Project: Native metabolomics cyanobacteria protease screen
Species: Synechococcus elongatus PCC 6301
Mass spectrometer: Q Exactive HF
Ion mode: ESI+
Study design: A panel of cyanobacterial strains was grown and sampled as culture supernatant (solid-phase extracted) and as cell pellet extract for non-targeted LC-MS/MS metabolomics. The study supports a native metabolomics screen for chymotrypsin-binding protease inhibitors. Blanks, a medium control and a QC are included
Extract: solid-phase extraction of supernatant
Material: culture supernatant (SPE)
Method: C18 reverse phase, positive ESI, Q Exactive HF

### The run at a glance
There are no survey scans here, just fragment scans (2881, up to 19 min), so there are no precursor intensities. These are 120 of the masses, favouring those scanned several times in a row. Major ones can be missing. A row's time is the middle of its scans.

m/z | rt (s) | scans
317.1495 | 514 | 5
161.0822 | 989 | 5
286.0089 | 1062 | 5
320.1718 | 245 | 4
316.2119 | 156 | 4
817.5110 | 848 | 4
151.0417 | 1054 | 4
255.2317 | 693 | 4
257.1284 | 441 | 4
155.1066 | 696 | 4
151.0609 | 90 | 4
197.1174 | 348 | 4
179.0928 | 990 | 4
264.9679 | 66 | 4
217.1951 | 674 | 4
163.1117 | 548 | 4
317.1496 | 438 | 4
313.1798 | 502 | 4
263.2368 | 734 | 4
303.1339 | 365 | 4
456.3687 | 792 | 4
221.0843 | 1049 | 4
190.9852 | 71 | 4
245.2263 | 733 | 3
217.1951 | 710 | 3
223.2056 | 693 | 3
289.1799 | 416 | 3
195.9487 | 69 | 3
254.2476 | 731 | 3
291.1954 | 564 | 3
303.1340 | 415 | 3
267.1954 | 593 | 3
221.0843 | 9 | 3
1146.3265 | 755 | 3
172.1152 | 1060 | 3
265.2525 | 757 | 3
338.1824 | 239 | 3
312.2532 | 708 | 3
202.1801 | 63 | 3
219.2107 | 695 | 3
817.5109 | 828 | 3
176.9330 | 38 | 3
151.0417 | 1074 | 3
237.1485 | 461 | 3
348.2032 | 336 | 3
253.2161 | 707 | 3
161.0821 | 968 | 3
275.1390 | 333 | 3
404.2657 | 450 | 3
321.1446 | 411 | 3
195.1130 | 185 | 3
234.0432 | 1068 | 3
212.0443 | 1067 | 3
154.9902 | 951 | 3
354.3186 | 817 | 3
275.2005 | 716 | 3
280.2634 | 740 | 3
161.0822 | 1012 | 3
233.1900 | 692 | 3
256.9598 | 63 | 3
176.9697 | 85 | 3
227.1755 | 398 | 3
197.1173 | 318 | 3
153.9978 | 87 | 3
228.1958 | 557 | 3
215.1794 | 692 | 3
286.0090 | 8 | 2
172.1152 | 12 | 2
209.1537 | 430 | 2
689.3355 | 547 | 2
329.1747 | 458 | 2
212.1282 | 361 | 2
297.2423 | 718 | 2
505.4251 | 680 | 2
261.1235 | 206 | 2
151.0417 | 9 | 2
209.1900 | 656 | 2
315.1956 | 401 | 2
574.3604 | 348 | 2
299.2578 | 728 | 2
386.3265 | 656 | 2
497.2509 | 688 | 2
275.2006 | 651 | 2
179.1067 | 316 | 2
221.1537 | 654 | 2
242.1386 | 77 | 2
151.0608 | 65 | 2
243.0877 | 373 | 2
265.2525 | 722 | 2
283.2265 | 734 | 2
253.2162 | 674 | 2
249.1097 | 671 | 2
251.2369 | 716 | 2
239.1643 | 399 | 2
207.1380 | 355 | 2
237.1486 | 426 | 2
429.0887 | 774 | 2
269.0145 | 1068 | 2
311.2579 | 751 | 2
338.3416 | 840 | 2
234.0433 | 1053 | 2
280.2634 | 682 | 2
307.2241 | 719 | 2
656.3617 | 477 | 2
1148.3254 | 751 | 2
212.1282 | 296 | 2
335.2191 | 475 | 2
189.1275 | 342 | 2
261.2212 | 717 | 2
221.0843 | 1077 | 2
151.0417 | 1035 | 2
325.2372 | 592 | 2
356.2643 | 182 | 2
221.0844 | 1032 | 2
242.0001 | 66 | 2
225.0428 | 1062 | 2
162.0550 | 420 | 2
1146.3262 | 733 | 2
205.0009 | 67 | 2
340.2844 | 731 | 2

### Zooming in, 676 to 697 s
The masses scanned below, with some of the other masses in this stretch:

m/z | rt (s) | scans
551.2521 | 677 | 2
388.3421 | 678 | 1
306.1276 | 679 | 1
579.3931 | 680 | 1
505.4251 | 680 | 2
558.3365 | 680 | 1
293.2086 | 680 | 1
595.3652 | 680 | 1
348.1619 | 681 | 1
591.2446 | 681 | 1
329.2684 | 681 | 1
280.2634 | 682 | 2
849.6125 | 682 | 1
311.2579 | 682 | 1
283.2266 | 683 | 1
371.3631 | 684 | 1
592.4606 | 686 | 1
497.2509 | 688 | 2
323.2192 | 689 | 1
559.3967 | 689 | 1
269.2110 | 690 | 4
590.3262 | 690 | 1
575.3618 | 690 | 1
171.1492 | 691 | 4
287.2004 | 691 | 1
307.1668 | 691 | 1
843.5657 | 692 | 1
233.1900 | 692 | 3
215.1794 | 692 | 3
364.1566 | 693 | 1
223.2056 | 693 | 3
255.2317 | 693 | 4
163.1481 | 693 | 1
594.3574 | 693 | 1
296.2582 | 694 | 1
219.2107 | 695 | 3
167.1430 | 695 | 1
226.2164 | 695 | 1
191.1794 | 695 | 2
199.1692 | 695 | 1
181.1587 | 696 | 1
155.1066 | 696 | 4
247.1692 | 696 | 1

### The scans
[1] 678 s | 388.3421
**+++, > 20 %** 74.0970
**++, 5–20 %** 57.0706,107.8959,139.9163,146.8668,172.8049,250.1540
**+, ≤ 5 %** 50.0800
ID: The ion is C22H46NO4+.
Peak formulas, by exact mass:
  m/z 57.0706 C4H9+
  m/z 74.0970 C4H12N+

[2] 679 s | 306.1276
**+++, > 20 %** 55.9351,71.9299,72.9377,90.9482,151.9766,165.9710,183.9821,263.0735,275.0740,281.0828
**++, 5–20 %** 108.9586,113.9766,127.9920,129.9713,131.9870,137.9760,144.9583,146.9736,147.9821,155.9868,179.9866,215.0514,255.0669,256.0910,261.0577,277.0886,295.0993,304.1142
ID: No confident formula. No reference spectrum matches.

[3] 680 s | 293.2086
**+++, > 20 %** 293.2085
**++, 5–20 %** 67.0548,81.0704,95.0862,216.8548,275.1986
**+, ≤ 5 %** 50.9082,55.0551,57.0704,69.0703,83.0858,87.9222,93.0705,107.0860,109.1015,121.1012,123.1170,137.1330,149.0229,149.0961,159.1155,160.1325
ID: The ion is C16H30NaO3+. Another ion of the same compound would help confirm this.
Peak formulas, by exact mass:
  m/z 55.0551 C4H7+
  m/z 57.0704 C4H9+
  m/z 67.0548 C5H7+
  m/z 69.0703 C5H9+
  m/z 81.0704 C6H9+
  m/z 83.0858 C6H11+
  m/z 93.0705 C7H9+
  m/z 95.0862 C7H11+ (loss of C9H19NaO3)
  m/z 107.0860 C8H11+
  m/z 109.1015 C8H13+ (loss of C8H17NaO3)
  m/z 121.1012 C9H13+
  m/z 123.1170 C9H15+ (loss of C7H15NaO3)
  m/z 137.1330 C10H17+ (loss of C6H13NaO3)
  m/z 149.0961 C10H13O+
  m/z 275.1986 C16H28NaO2+ (loss of H2O)
  m/z 293.2085 C16H30NaO3+ precursor

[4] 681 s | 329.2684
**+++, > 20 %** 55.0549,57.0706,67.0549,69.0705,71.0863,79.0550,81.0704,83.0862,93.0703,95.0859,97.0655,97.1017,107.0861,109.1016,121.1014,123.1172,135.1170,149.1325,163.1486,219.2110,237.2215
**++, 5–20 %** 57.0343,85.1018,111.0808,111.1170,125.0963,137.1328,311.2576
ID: [M+H]+ of MG 16:1, C19H36O4.
Peak formulas, by exact mass:
  m/z 55.0549 C4H7+
  m/z 57.0343 C3H5O+
  m/z 57.0706 C4H9+
  m/z 67.0549 C5H7+
  m/z 69.0705 C5H9+
  m/z 71.0863 C5H11+
  m/z 79.0550 C6H7+
  m/z 81.0704 C6H9+
  m/z 83.0862 C6H11+
  m/z 85.1018 C6H13+
  m/z 93.0703 C7H9+
  m/z 95.0859 C7H11+
  m/z 97.0655 C6H9O+
  m/z 97.1017 C7H13+
  m/z 107.0861 C8H11+
  m/z 109.1016 C8H13+
  m/z 111.0808 C7H11O+
  m/z 111.1170 C8H15+
  m/z 121.1014 C9H13+
  m/z 123.1172 C9H15+
  m/z 125.0963 C8H13O+
  m/z 135.1170 C10H15+
  m/z 137.1328 C10H17+ (loss of C9H20O4)
  m/z 149.1325 C11H17+
  m/z 163.1486 C12H19+
  m/z 219.2110 C16H27+
  m/z 237.2215 C16H29O+ (loss of C3H8O3)

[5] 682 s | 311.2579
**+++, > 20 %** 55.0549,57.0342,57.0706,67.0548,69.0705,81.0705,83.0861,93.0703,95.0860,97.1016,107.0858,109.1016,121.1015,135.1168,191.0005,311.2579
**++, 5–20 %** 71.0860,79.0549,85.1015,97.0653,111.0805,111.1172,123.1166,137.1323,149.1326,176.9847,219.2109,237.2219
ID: Appears at about the same time as scan 4, and together they fit one molecule, C19H36O4, as [M+H]+ there and [M+H-H2O]+ here. That would make the ion C19H35O3+.
Peak formulas, by exact mass:
  m/z 55.0549 C4H7+
  m/z 57.0342 C3H5O+
  m/z 57.0706 C4H9+
  m/z 67.0548 C5H7+
  m/z 69.0705 C5H9+
  m/z 71.0860 C5H11+
  m/z 79.0549 C6H7+
  m/z 81.0705 C6H9+
  m/z 83.0861 C6H11+
  m/z 85.1015 C6H13+
  m/z 93.0703 C7H9+
  m/z 95.0860 C7H11+
  m/z 97.0653 C6H9O+
  m/z 97.1016 C7H13+
  m/z 107.0858 C8H11+
  m/z 109.1016 C8H13+
  m/z 111.0805 C7H11O+
  m/z 111.1172 C8H15+
  m/z 121.1015 C9H13+ (loss of C10H22O3)
  m/z 123.1166 C9H15+ (loss of C10H20O3)
  m/z 135.1168 C10H15+ (loss of C9H20O3)
  m/z 137.1323 C10H17+ (loss of C9H18O3)
  m/z 149.1326 C11H17+ (loss of C8H18O3)
  m/z 219.2109 C16H27+ (loss of C3H8O3)
  m/z 237.2219 C16H29O+ (loss of C3H6O2)
  m/z 311.2579 C19H35O3+ precursor

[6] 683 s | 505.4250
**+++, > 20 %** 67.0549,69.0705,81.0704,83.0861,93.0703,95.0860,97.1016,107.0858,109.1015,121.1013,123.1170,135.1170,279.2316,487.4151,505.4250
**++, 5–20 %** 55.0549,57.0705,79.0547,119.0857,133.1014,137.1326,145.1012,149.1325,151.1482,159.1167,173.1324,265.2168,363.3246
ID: The ion is C32H57O4+.
Peak formulas, by exact mass:
  m/z 55.0549 C4H7+
  m/z 57.0705 C4H9+
  m/z 67.0549 C5H7+
  m/z 69.0705 C5H9+
  m/z 79.0547 C6H7+
  m/z 81.0704 C6H9+
  m/z 83.0861 C6H11+
  m/z 93.0703 C7H9+
  m/z 95.0860 C7H11+
  m/z 97.1016 C7H13+
  m/z 107.0858 C8H11+
  m/z 109.1015 C8H13+
  m/z 119.0857 C9H11+
  m/z 121.1013 C9H13+
  m/z 123.1170 C9H15+
  m/z 133.1014 C10H13+
  m/z 135.1170 C10H15+
  m/z 137.1326 C10H17+
  m/z 145.1012 C11H13+
  m/z 149.1325 C11H17+
  m/z 151.1482 C11H19+
  m/z 159.1167 C12H15+
  m/z 173.1324 C13H17+
  m/z 265.2168 C17H29O2+
  m/z 487.4151 C32H55O3+ (loss of H2O)
  m/z 505.4250 C32H57O4+ precursor

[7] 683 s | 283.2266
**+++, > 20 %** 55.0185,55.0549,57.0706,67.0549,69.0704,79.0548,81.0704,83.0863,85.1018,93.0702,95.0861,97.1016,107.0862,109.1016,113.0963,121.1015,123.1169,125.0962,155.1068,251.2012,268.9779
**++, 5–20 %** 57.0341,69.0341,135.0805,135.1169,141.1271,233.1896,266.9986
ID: Tentatively the lipid FA 16:2;O methyl ester (C17H30O3, [M+H]+).
Peak formulas, by exact mass:
  m/z 55.0185 C3H3O+
  m/z 55.0549 C4H7+
  m/z 57.0341 C3H5O+
  m/z 57.0706 C4H9+
  m/z 67.0549 C5H7+
  m/z 69.0341 C4H5O+
  m/z 69.0704 C5H9+
  m/z 79.0548 C6H7+
  m/z 81.0704 C6H9+
  m/z 83.0863 C6H11+
  m/z 85.1018 C6H13+ (loss of C11H18O3)
  m/z 93.0702 C7H9+ (loss of C10H22O3)
  m/z 95.0861 C7H11+ (loss of C10H20O3)
  m/z 97.1016 C7H13+ (loss of C10H18O3)
  m/z 107.0862 C8H11+ (loss of C9H20O3)
  m/z 109.1016 C8H13+ (loss of C9H18O3)
  m/z 113.0963 C7H13O+ (loss of C10H18O2)
  m/z 121.1015 C9H13+ (loss of C8H18O3)
  m/z 123.1169 C9H15+ (loss of C8H16O3)
  m/z 125.0962 C8H13O+ (loss of C9H18O2)
  m/z 135.0805 C9H11O+
  m/z 135.1169 C10H15+ (loss of C7H16O3)
  m/z 141.1271 C9H17O+ (loss of C8H14O2)
  m/z 155.1068 C9H15O2+ (loss of C8H16O)
  m/z 251.2012 C16H27O2+ (loss of CH4O)

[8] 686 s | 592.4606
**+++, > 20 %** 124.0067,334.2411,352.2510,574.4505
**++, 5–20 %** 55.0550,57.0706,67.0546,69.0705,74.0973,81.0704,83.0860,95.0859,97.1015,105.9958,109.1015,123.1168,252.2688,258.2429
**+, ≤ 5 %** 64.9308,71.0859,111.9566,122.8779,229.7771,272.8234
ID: [M+H]+ of C32H65NO6S; a weak lead is CC(C)CCCCCCCCCCCC(O)C(CS(=O)(=O)O)NC(=O)C(O)CCCCCCCCCCC(C)C or something close to it. Likely class: Fatty Acyls.
Candidates for C32H65NO6S [M+H]+, with the chance of each:
  CC(C)CCCCCCCCCCCC(O)C(CS(=O)(=O)O)NC(=O)C(O)CCCCCCCCCCC(C)C (35%)
  CCCCCCCCCCCCCCC(O)C(CS(=O)(=O)O)NC(=O)C(O)CCCCCCCCCCCCC (12%)
  none of these (53%)
Peak formulas, by exact mass:
  m/z 55.0550 C4H7+
  m/z 57.0706 C4H9+
  m/z 67.0546 C5H7+
  m/z 69.0705 C5H9+
  m/z 71.0859 C5H11+
  m/z 74.0973 C4H12N+
  m/z 81.0704 C6H9+
  m/z 83.0860 C6H11+
  m/z 95.0859 C7H11+
  m/z 97.1015 C7H13+
  m/z 105.9958 C2H4NO2S+
  m/z 109.1015 C8H13+
  m/z 123.1168 C9H15+
  m/z 124.0067 C2H6NO3S+
  m/z 252.2688 C17H34N+
  m/z 258.2429 C15H32NO2+
  m/z 334.2411 C17H36NO3S+
  m/z 574.4505 C32H64NO5S+ (loss of H2O)

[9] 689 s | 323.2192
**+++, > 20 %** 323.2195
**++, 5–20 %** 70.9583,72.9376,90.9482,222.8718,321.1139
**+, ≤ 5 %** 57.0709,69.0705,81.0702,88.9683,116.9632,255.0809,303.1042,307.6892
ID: The ion is C17H32NaO4+. Another ion of the same compound would help confirm this.

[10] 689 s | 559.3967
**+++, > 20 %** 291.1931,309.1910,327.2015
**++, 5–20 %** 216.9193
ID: Tentatively the lipid FA 16:2;O (C16H28O3, [2M+Na]+). Another ion of the same compound would help confirm this.
Peak formulas, by exact mass:
  m/z 291.1931 C16H28NaO3+

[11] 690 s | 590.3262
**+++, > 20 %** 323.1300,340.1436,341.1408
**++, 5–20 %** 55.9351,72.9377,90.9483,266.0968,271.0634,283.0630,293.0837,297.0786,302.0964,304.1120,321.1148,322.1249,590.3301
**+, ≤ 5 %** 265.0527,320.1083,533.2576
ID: Ranked ion formulas (unconfirmed): C31H48N3O6S+, score 0.19. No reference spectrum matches.

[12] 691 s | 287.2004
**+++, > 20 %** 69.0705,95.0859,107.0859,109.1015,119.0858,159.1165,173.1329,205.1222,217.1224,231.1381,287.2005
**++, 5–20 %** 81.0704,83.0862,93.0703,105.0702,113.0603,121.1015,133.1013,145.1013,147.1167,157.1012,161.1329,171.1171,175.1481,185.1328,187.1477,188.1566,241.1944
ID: The ion is C19H27O2+.
Peak formulas, by exact mass:
  m/z 69.0705 C5H9+
  m/z 81.0704 C6H9+
  m/z 83.0862 C6H11+
  m/z 93.0703 C7H9+ (loss of C12H18O2)
  m/z 95.0859 C7H11+ (loss of C12H16O2)
  m/z 105.0702 C8H9+ (loss of C11H18O2)
  m/z 107.0859 C8H11+ (loss of C11H16O2)
  m/z 109.1015 C8H13+ (loss of C11H14O2)
  m/z 113.0603 C6H9O2+ (loss of C13H18)
  m/z 119.0858 C9H11+ (loss of C10H16O2)
  m/z 121.1015 C9H13+ (loss of C10H14O2)
  m/z 133.1013 C10H13+ (loss of C9H14O2)
  m/z 145.1013 C11H13+ (loss of C8H14O2)
  m/z 147.1167 C11H15+ (loss of C8H12O2)
  m/z 157.1012 C12H13+ (loss of C7H14O2)
  m/z 159.1165 C12H15+ (loss of C7H12O2)
  m/z 161.1329 C12H17+ (loss of C7H10O2)
  m/z 171.1171 C13H15+ (loss of C6H12O2)
  m/z 173.1329 C13H17+ (loss of C6H10O2)
  m/z 175.1481 C13H19+ (loss of C6H8O2)
  m/z 185.1328 C14H17+ (loss of C5H10O2)
  m/z 187.1477 C14H19+ (loss of C5H8O2)
  m/z 188.1566 C14H20+•
  m/z 205.1222 C13H17O2+ (loss of C6H10)
  m/z 217.1224 C14H17O2+ (loss of C5H10)
  m/z 231.1381 C15H19O2+ (loss of C4H8)
  m/z 287.2005 C19H27O2+ precursor

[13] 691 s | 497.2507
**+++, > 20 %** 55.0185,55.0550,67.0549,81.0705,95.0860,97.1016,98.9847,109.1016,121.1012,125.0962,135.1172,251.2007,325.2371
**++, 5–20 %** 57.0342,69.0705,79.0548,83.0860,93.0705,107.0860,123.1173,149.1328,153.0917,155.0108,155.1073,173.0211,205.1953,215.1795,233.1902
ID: Tentatively the lipid LPG 16:2;O (C22H41O10P, [M+H]+). This scan alone may not settle the call.
Peak formulas, by exact mass:
  m/z 55.0185 C3H3O+
  m/z 55.0550 C4H7+
  m/z 57.0342 C3H5O+
  m/z 67.0549 C5H7+
  m/z 69.0705 C5H9+
  m/z 79.0548 C6H7+
  m/z 81.0705 C6H9+
  m/z 83.0860 C6H11+
  m/z 93.0705 C7H9+
  m/z 95.0860 C7H11+
  m/z 97.1016 C7H13+
  m/z 98.9847 H4O4P+
  m/z 107.0860 C8H11+
  m/z 109.1016 C8H13+
  m/z 121.1012 C9H13+
  m/z 123.1173 C9H15+
  m/z 125.0962 C8H13O+
  m/z 135.1172 C10H15+
  m/z 149.1328 C11H17+
  m/z 153.0917 C9H13O2+
  m/z 155.0108 C3H8O5P+
  m/z 155.1073 C9H15O2+
  m/z 173.0211 C3H10O6P+
  m/z 205.1953 C15H25+
  m/z 215.1795 C16H23+
  m/z 233.1902 C16H25O+
  m/z 251.2007 C16H27O2+

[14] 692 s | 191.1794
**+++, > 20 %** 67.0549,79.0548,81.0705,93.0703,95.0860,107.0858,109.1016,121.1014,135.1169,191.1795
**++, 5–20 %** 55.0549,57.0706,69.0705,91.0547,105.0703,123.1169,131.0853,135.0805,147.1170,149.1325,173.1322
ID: The ion is C14H23+. May be an in-source fragment.
Peak formulas, by exact mass:
  m/z 55.0549 C4H7+ (loss of C10H16)
  m/z 57.0706 C4H9+ (loss of C10H14)
  m/z 67.0549 C5H7+ (loss of C9H16)
  m/z 69.0705 C5H9+ (loss of C9H14)
  m/z 79.0548 C6H7+ (loss of C8H16)
  m/z 81.0705 C6H9+ (loss of C8H14)
  m/z 91.0547 C7H7+ (loss of C7H16)
  m/z 93.0703 C7H9+ (loss of C7H14)
  m/z 95.0860 C7H11+ (loss of C7H12)
  m/z 105.0703 C8H9+ (loss of C6H14)
  m/z 107.0858 C8H11+ (loss of C6H12)
  m/z 109.1016 C8H13+ (loss of C6H10)
  m/z 121.1014 C9H13+ (loss of C5H10)
  m/z 123.1169 C9H15+ (loss of C5H8)
  m/z 135.1169 C10H15+ (loss of C4H8)
  m/z 147.1170 C11H15+ (loss of C3H8)
  m/z 149.1325 C11H17+ (loss of C3H6)
  m/z 191.1795 C14H23+ precursor

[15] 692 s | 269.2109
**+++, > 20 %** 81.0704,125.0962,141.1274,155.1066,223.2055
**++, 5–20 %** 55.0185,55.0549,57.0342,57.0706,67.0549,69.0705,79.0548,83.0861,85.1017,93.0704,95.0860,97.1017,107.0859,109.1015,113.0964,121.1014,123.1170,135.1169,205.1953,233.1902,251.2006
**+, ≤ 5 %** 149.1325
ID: Appears at about the same time as scan 10, and the two masses fit one molecule, C16H28O3, as [2M+Na]+ there and [M+H]+ here. Tentatively the lipid FA 16:2;O (C16H28O3, [M+H]+).
Peak formulas, by exact mass:
  m/z 55.0185 C3H3O+
  m/z 55.0549 C4H7+
  m/z 57.0342 C3H5O+
  m/z 57.0706 C4H9+
  m/z 67.0549 C5H7+
  m/z 69.0705 C5H9+
  m/z 79.0548 C6H7+ (loss of C10H22O3)
  m/z 81.0704 C6H9+ (loss of C10H20O3)
  m/z 83.0861 C6H11+ (loss of C10H18O3)
  m/z 85.1017 C6H13+ (loss of C10H16O3)
  m/z 93.0704 C7H9+ (loss of C9H20O3)
  m/z 95.0860 C7H11+ (loss of C9H18O3)
  m/z 97.1017 C7H13+ (loss of C9H16O3)
  m/z 107.0859 C8H11+ (loss of C8H18O3)
  m/z 109.1015 C8H13+ (loss of C8H16O3)
  m/z 113.0964 C7H13O+ (loss of C9H16O2)
  m/z 121.1014 C9H13+ (loss of C7H16O3)
  m/z 123.1170 C9H15+ (loss of C7H14O3)
  m/z 125.0962 C8H13O+ (loss of C8H16O2)
  m/z 135.1169 C10H15+ (loss of C6H14O3)
  m/z 141.1274 C9H17O+ (loss of C7H12O2)
  m/z 149.1325 C11H17+ (loss of C5H12O3)
  m/z 155.1066 C9H15O2+ (loss of C7H14O)
  m/z 205.1953 C15H25+ (loss of CH2O2 + H2O)
  m/z 223.2055 C15H27O+ (loss of CH2O2)
  m/z 233.1902 C16H25O+ (loss of 2 H2O)
  m/z 251.2006 C16H27O2+ (loss of H2O)

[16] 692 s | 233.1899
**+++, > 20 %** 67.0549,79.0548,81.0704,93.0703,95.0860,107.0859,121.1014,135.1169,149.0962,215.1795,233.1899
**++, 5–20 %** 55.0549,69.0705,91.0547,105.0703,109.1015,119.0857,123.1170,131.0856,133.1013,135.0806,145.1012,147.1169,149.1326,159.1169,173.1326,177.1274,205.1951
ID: Appears at about the same time as scan 10, and the two masses fit one molecule, C16H28O3, as [2M+Na]+ there and [M+H-2H2O]+ here. The ion is then C16H25O+.
Peak formulas, by exact mass:
  m/z 55.0549 C4H7+ (loss of C12H18O)
  m/z 67.0549 C5H7+ (loss of C11H18O)
  m/z 69.0705 C5H9+ (loss of C11H16O)
  m/z 79.0548 C6H7+ (loss of C10H18O)
  m/z 81.0704 C6H9+ (loss of C10H16O)
  m/z 91.0547 C7H7+ (loss of C9H18O)
  m/z 93.0703 C7H9+ (loss of C9H16O)
  m/z 95.0860 C7H11+ (loss of C9H14O)
  m/z 105.0703 C8H9+ (loss of C8H16O)
  m/z 107.0859 C8H11+ (loss of C8H14O)
  m/z 109.1015 C8H13+ (loss of C8H12O)
  m/z 119.0857 C9H11+ (loss of C7H14O)
  m/z 121.1014 C9H13+ (loss of C7H12O)
  m/z 123.1170 C9H15+ (loss of C7H10O)
  m/z 131.0856 C10H11+ (loss of C6H14O)
  m/z 133.1013 C10H13+ (loss of C6H12O)
  m/z 135.0806 C9H11O+ (loss of C7H14)
  m/z 135.1169 C10H15+ (loss of C6H10O)
  m/z 145.1012 C11H13+ (loss of C5H12O)
  m/z 147.1169 C11H15+ (loss of C5H10O)
  m/z 149.0962 C10H13O+ (loss of C6H12)
  m/z 149.1326 C11H17+ (loss of C5H8O)
  m/z 159.1169 C12H15+ (loss of C4H10O)
  m/z 173.1326 C13H17+ (loss of C3H8O)
  m/z 177.1274 C12H17O+ (loss of C4H8)
  m/z 205.1951 C15H25+ (loss of CO)
  m/z 215.1795 C16H23+ (loss of H2O)
  m/z 233.1899 C16H25O+ precursor

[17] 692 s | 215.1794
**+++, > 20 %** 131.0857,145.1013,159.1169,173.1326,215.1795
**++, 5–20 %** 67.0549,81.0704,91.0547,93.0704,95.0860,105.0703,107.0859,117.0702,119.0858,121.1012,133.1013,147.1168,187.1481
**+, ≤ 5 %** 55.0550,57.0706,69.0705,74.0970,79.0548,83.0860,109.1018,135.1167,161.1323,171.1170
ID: The ion is C16H23+.
Peak formulas, by exact mass:
  m/z 55.0550 C4H7+ (loss of C12H16)
  m/z 57.0706 C4H9+ (loss of C12H14)
  m/z 67.0549 C5H7+ (loss of C11H16)
  m/z 69.0705 C5H9+ (loss of C11H14)
  m/z 79.0548 C6H7+ (loss of C10H16)
  m/z 81.0704 C6H9+ (loss of C10H14)
  m/z 83.0860 C6H11+ (loss of C10H12)
  m/z 91.0547 C7H7+ (loss of C9H16)
  m/z 93.0704 C7H9+ (loss of C9H14)
  m/z 95.0860 C7H11+ (loss of C9H12)
  m/z 105.0703 C8H9+ (loss of C8H14)
  m/z 107.0859 C8H11+ (loss of C8H12)
  m/z 109.1018 C8H13+ (loss of C8H10)
  m/z 117.0702 C9H9+ (loss of C7H14)
  m/z 119.0858 C9H11+ (loss of C7H12)
  m/z 121.1012 C9H13+ (loss of C7H10)
  m/z 131.0857 C10H11+ (loss of C6H12)
  m/z 133.1013 C10H13+ (loss of C6H10)
  m/z 135.1167 C10H15+ (loss of C6H8)
  m/z 145.1013 C11H13+ (loss of C5H10)
  m/z 147.1168 C11H15+ (loss of C5H8)
  m/z 159.1169 C12H15+ (loss of C4H8)
  m/z 161.1323 C12H17+ (loss of C4H6)
  m/z 171.1170 C13H15+ (loss of C3H8)
  m/z 173.1326 C13H17+ (loss of C3H6)
  m/z 187.1481 C14H19+ (loss of C2H4)
  m/z 215.1795 C16H23+ precursor

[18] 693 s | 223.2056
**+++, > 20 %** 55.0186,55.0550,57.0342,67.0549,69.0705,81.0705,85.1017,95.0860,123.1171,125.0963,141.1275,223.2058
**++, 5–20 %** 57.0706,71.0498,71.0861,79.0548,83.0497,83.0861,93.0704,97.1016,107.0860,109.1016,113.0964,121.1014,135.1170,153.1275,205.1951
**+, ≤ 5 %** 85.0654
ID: The ion is C15H27O+.
Peak formulas, by exact mass:
  m/z 55.0186 C3H3O+ (loss of C12H24)
  m/z 55.0550 C4H7+ (loss of C11H20O)
  m/z 57.0342 C3H5O+ (loss of C12H22)
  m/z 57.0706 C4H9+ (loss of C11H18O)
  m/z 67.0549 C5H7+ (loss of C10H20O)
  m/z 69.0705 C5H9+ (loss of C10H18O)
  m/z 71.0498 C4H7O+ (loss of C11H20)
  m/z 71.0861 C5H11+ (loss of C10H16O)
  m/z 79.0548 C6H7+ (loss of C9H20O)
  m/z 81.0705 C6H9+ (loss of C9H18O)
  m/z 83.0497 C5H7O+ (loss of C10H20)
  m/z 83.0861 C6H11+ (loss of C9H16O)
  m/z 85.0654 C5H9O+ (loss of C10H18)
  m/z 85.1017 C6H13+ (loss of C9H14O)
  m/z 93.0704 C7H9+ (loss of C8H18O)
  m/z 95.0860 C7H11+ (loss of C8H16O)
  m/z 97.1016 C7H13+ (loss of C8H14O)
  m/z 107.0860 C8H11+ (loss of C7H16O)
  m/z 109.1016 C8H13+ (loss of C7H14O)
  m/z 113.0964 C7H13O+ (loss of C8H14)
  m/z 121.1014 C9H13+ (loss of C6H14O)
  m/z 123.1171 C9H15+ (loss of C6H12O)
  m/z 125.0963 C8H13O+ (loss of C7H14)
  m/z 135.1170 C10H15+ (loss of C5H12O)
  m/z 141.1275 C9H17O+ (loss of C6H10)
  m/z 153.1275 C10H17O+ (loss of C5H10)
  m/z 205.1951 C15H25+ (loss of H2O)
  m/z 223.2058 C15H27O+ precursor

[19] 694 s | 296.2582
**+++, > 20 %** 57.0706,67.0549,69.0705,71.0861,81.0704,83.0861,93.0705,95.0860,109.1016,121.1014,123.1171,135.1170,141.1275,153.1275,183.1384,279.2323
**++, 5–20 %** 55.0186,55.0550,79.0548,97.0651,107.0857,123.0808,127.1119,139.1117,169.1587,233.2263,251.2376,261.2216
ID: Ion C18H34NO2+, likely [M+NH4]+ of C18H30O2; structure open.
Peak formulas, by exact mass:
  m/z 55.0186 C3H3O+
  m/z 55.0550 C4H7+
  m/z 57.0706 C4H9+
  m/z 67.0549 C5H7+
  m/z 69.0705 C5H9+
  m/z 71.0861 C5H11+
  m/z 79.0548 C6H7+
  m/z 81.0704 C6H9+
  m/z 83.0861 C6H11+
  m/z 93.0705 C7H9+
  m/z 95.0860 C7H11+
  m/z 97.0651 C6H9O+ (loss of C12H25NO)
  m/z 107.0857 C8H11+ (loss of C10H23NO2)
  m/z 109.1016 C8H13+ (loss of C10H21NO2)
  m/z 121.1014 C9H13+ (loss of C9H21NO2)
  m/z 123.0808 C8H11O+ (loss of C10H23NO)
  m/z 123.1171 C9H15+ (loss of C9H19NO2)
  m/z 127.1119 C8H15O+ (loss of C10H19NO)
  m/z 135.1170 C10H15+ (loss of C8H19NO2)
  m/z 139.1117 C9H15O+ (loss of C9H19NO)
  m/z 141.1275 C9H17O+ (loss of C9H17NO)
  m/z 153.1275 C10H17O+ (loss of C8H17NO)
  m/z 169.1587 C11H21O+ (loss of C7H13NO)
  m/z 183.1384 C11H19O2+ (loss of C7H15N)
  m/z 233.2263 C17H29+ (loss of CH5NO2)
  m/z 251.2376 C17H31O+ (loss of CH3NO)
  m/z 261.2216 C18H29O+ (loss of H2O + NH3)
  m/z 279.2323 C18H31O2+ (loss of NH3)

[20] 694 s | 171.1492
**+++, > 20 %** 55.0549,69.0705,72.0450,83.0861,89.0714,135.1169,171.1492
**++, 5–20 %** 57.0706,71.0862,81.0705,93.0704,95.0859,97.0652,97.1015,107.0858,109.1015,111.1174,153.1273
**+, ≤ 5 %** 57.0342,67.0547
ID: [M+H]+ of C9H18N2O; a weak lead is 3-Cyclohexyl-1,1-dimethylurea, CN(C)C(=O)NC1CCCCC1 or something close to it.
Candidates for C9H18N2O [M+H]+, with the chance of each:
  3-Cyclohexyl-1,1-dimethylurea, CN(C)C(=O)NC1CCCCC1 (30%)
  none of these (70%)
Peak formulas, by exact mass:
  m/z 55.0549 C4H7+ (loss of C5H12N2O)
  m/z 57.0342 C3H5O+ (loss of C6H14N2)
  m/z 57.0706 C4H9+ (loss of C5H10N2O)
  m/z 67.0547 C5H7+ (loss of C4H12N2O)
  m/z 69.0705 C5H9+ (loss of C4H10N2O)
  m/z 71.0862 C5H11+ (loss of C4H8N2O)
  m/z 72.0450 C3H6NO+ (loss of C6H13N)
  m/z 81.0705 C6H9+ (loss of C3H10N2O)
  m/z 83.0861 C6H11+ (loss of C3H8N2O)
  m/z 89.0714 C3H9N2O+ (loss of C6H10)
  m/z 93.0704 C7H9+
  m/z 95.0859 C7H11+ (loss of C2H8N2O)
  m/z 97.0652 C6H9O+ (loss of C3H10N2)
  m/z 97.1015 C7H13+ (loss of C2H6N2O)
  m/z 107.0858 C8H11+
  m/z 109.1015 C8H13+ (loss of CH6N2O)
  m/z 111.1174 C8H15+ (loss of CH4N2O)
  m/z 171.1492 C9H19N2O+ precursor

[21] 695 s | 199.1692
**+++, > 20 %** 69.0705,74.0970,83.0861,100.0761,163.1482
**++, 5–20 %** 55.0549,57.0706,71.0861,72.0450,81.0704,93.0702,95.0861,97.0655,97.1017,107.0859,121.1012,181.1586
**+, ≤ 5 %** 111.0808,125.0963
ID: Ion C12H23O2+, likely [M+H]+ of C12H22O2; structure open.
Peak formulas, by exact mass:
  m/z 55.0549 C4H7+ (loss of C8H16O2)
  m/z 57.0706 C4H9+ (loss of C8H14O2)
  m/z 69.0705 C5H9+ (loss of C7H14O2)
  m/z 71.0861 C5H11+ (loss of C7H12O2)
  m/z 81.0704 C6H9+ (loss of C6H14O2)
  m/z 83.0861 C6H11+ (loss of C6H12O2)
  m/z 93.0702 C7H9+
  m/z 95.0861 C7H11+ (loss of C5H12O2)
  m/z 97.0655 C6H9O+ (loss of C6H14O)
  m/z 97.1017 C7H13+ (loss of C5H10O2)
  m/z 107.0859 C8H11+
  m/z 111.0808 C7H11O+ (loss of C5H12O)
  m/z 121.1012 C9H13+
  m/z 125.0963 C8H13O+ (loss of C4H10O)
  m/z 163.1482 C12H19+ (loss of 2 H2O)
  m/z 181.1586 C12H21O+ (loss of H2O)

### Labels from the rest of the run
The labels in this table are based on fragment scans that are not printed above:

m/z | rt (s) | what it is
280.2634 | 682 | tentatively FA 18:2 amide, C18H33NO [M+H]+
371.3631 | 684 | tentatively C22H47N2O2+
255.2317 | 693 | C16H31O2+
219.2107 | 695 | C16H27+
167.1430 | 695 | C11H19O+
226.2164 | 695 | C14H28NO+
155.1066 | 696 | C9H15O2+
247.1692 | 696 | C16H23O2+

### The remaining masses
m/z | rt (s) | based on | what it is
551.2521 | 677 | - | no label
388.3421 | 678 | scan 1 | C22H46NO4+
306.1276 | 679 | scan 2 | no label
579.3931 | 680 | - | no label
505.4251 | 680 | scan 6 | C32H57O4+
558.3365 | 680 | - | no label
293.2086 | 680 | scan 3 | probably C16H30NaO3+
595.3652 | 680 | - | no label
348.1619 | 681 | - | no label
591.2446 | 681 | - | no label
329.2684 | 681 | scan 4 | MG 16:1, C19H36O4 [M+H]+
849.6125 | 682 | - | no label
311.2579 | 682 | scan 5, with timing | probably [M+H-H2O]+ of the molecule that gives 329.2684 (MG 16:1)
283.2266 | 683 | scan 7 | tentatively FA 16:2;O methyl ester, C17H30O3 [M+H]+
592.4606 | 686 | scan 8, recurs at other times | tentatively CC(C)CCCCCCCCCCCC(O)C(CS(=O)(=O)O)NC(=O)C(O)CCCCCCCCCCC(C)C or an isomer, C32H65NO6S [M+H]+ (perhaps background, or a peak's tail)
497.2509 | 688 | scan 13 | tentatively LPG 16:2;O, C22H41O10P [M+H]+
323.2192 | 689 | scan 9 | probably C17H32NaO4+
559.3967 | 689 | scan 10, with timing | probably [2M+Na]+ of the molecule that gives 269.2110 (tentatively FA 16:2;O)
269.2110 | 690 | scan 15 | tentatively FA 16:2;O, C16H28O3 [M+H]+
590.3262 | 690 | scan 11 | no label
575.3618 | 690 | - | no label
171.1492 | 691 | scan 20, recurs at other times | tentatively 3-Cyclohexyl-1,1-dimethylurea or an isomer, C9H18N2O [M+H]+ (perhaps background, or a peak's tail)
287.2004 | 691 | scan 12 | C19H27O2+
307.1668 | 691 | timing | probably [M+K]+ of the molecule that gives 269.2110 (tentatively FA 16:2;O)
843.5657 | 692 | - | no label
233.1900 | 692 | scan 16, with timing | probably [M+H-2H2O]+ of the molecule that gives 269.2110 (tentatively FA 16:2;O)
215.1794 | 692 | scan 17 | C16H23+
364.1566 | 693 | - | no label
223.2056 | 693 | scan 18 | C15H27O+
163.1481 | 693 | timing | probably [M+H-2H2O]+ of the molecule that gives 199.1692 (C12H22O2)
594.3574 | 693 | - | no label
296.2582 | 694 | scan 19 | probably C18H30O2 [M+NH4]+
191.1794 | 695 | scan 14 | C14H23+
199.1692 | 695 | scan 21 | probably C12H22O2 [M+H]+
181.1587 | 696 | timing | probably [M+H-H2O]+ of the molecule that gives 199.1692 (C12H22O2)

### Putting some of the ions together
- At 681 s, 2 masses probably come from one molecule, MG 16:1 (C19H36O4): 329.2684 [M+H]+ and 311.2579 [M+H-H2O]+.
- At 690 s, 4 masses probably come from one molecule, tentatively FA 16:2;O (C16H28O3): 269.2110 [M+H]+, 307.1668 [M+K]+, 233.1900 [M+H-2H2O]+ and 559.3967 [2M+Na]+.
- At 695 s, 3 masses probably come from one molecule, C12H22O2: 199.1692 [M+H]+, 181.1587 [M+H-H2O]+ and 163.1481 [M+H-2H2O]+.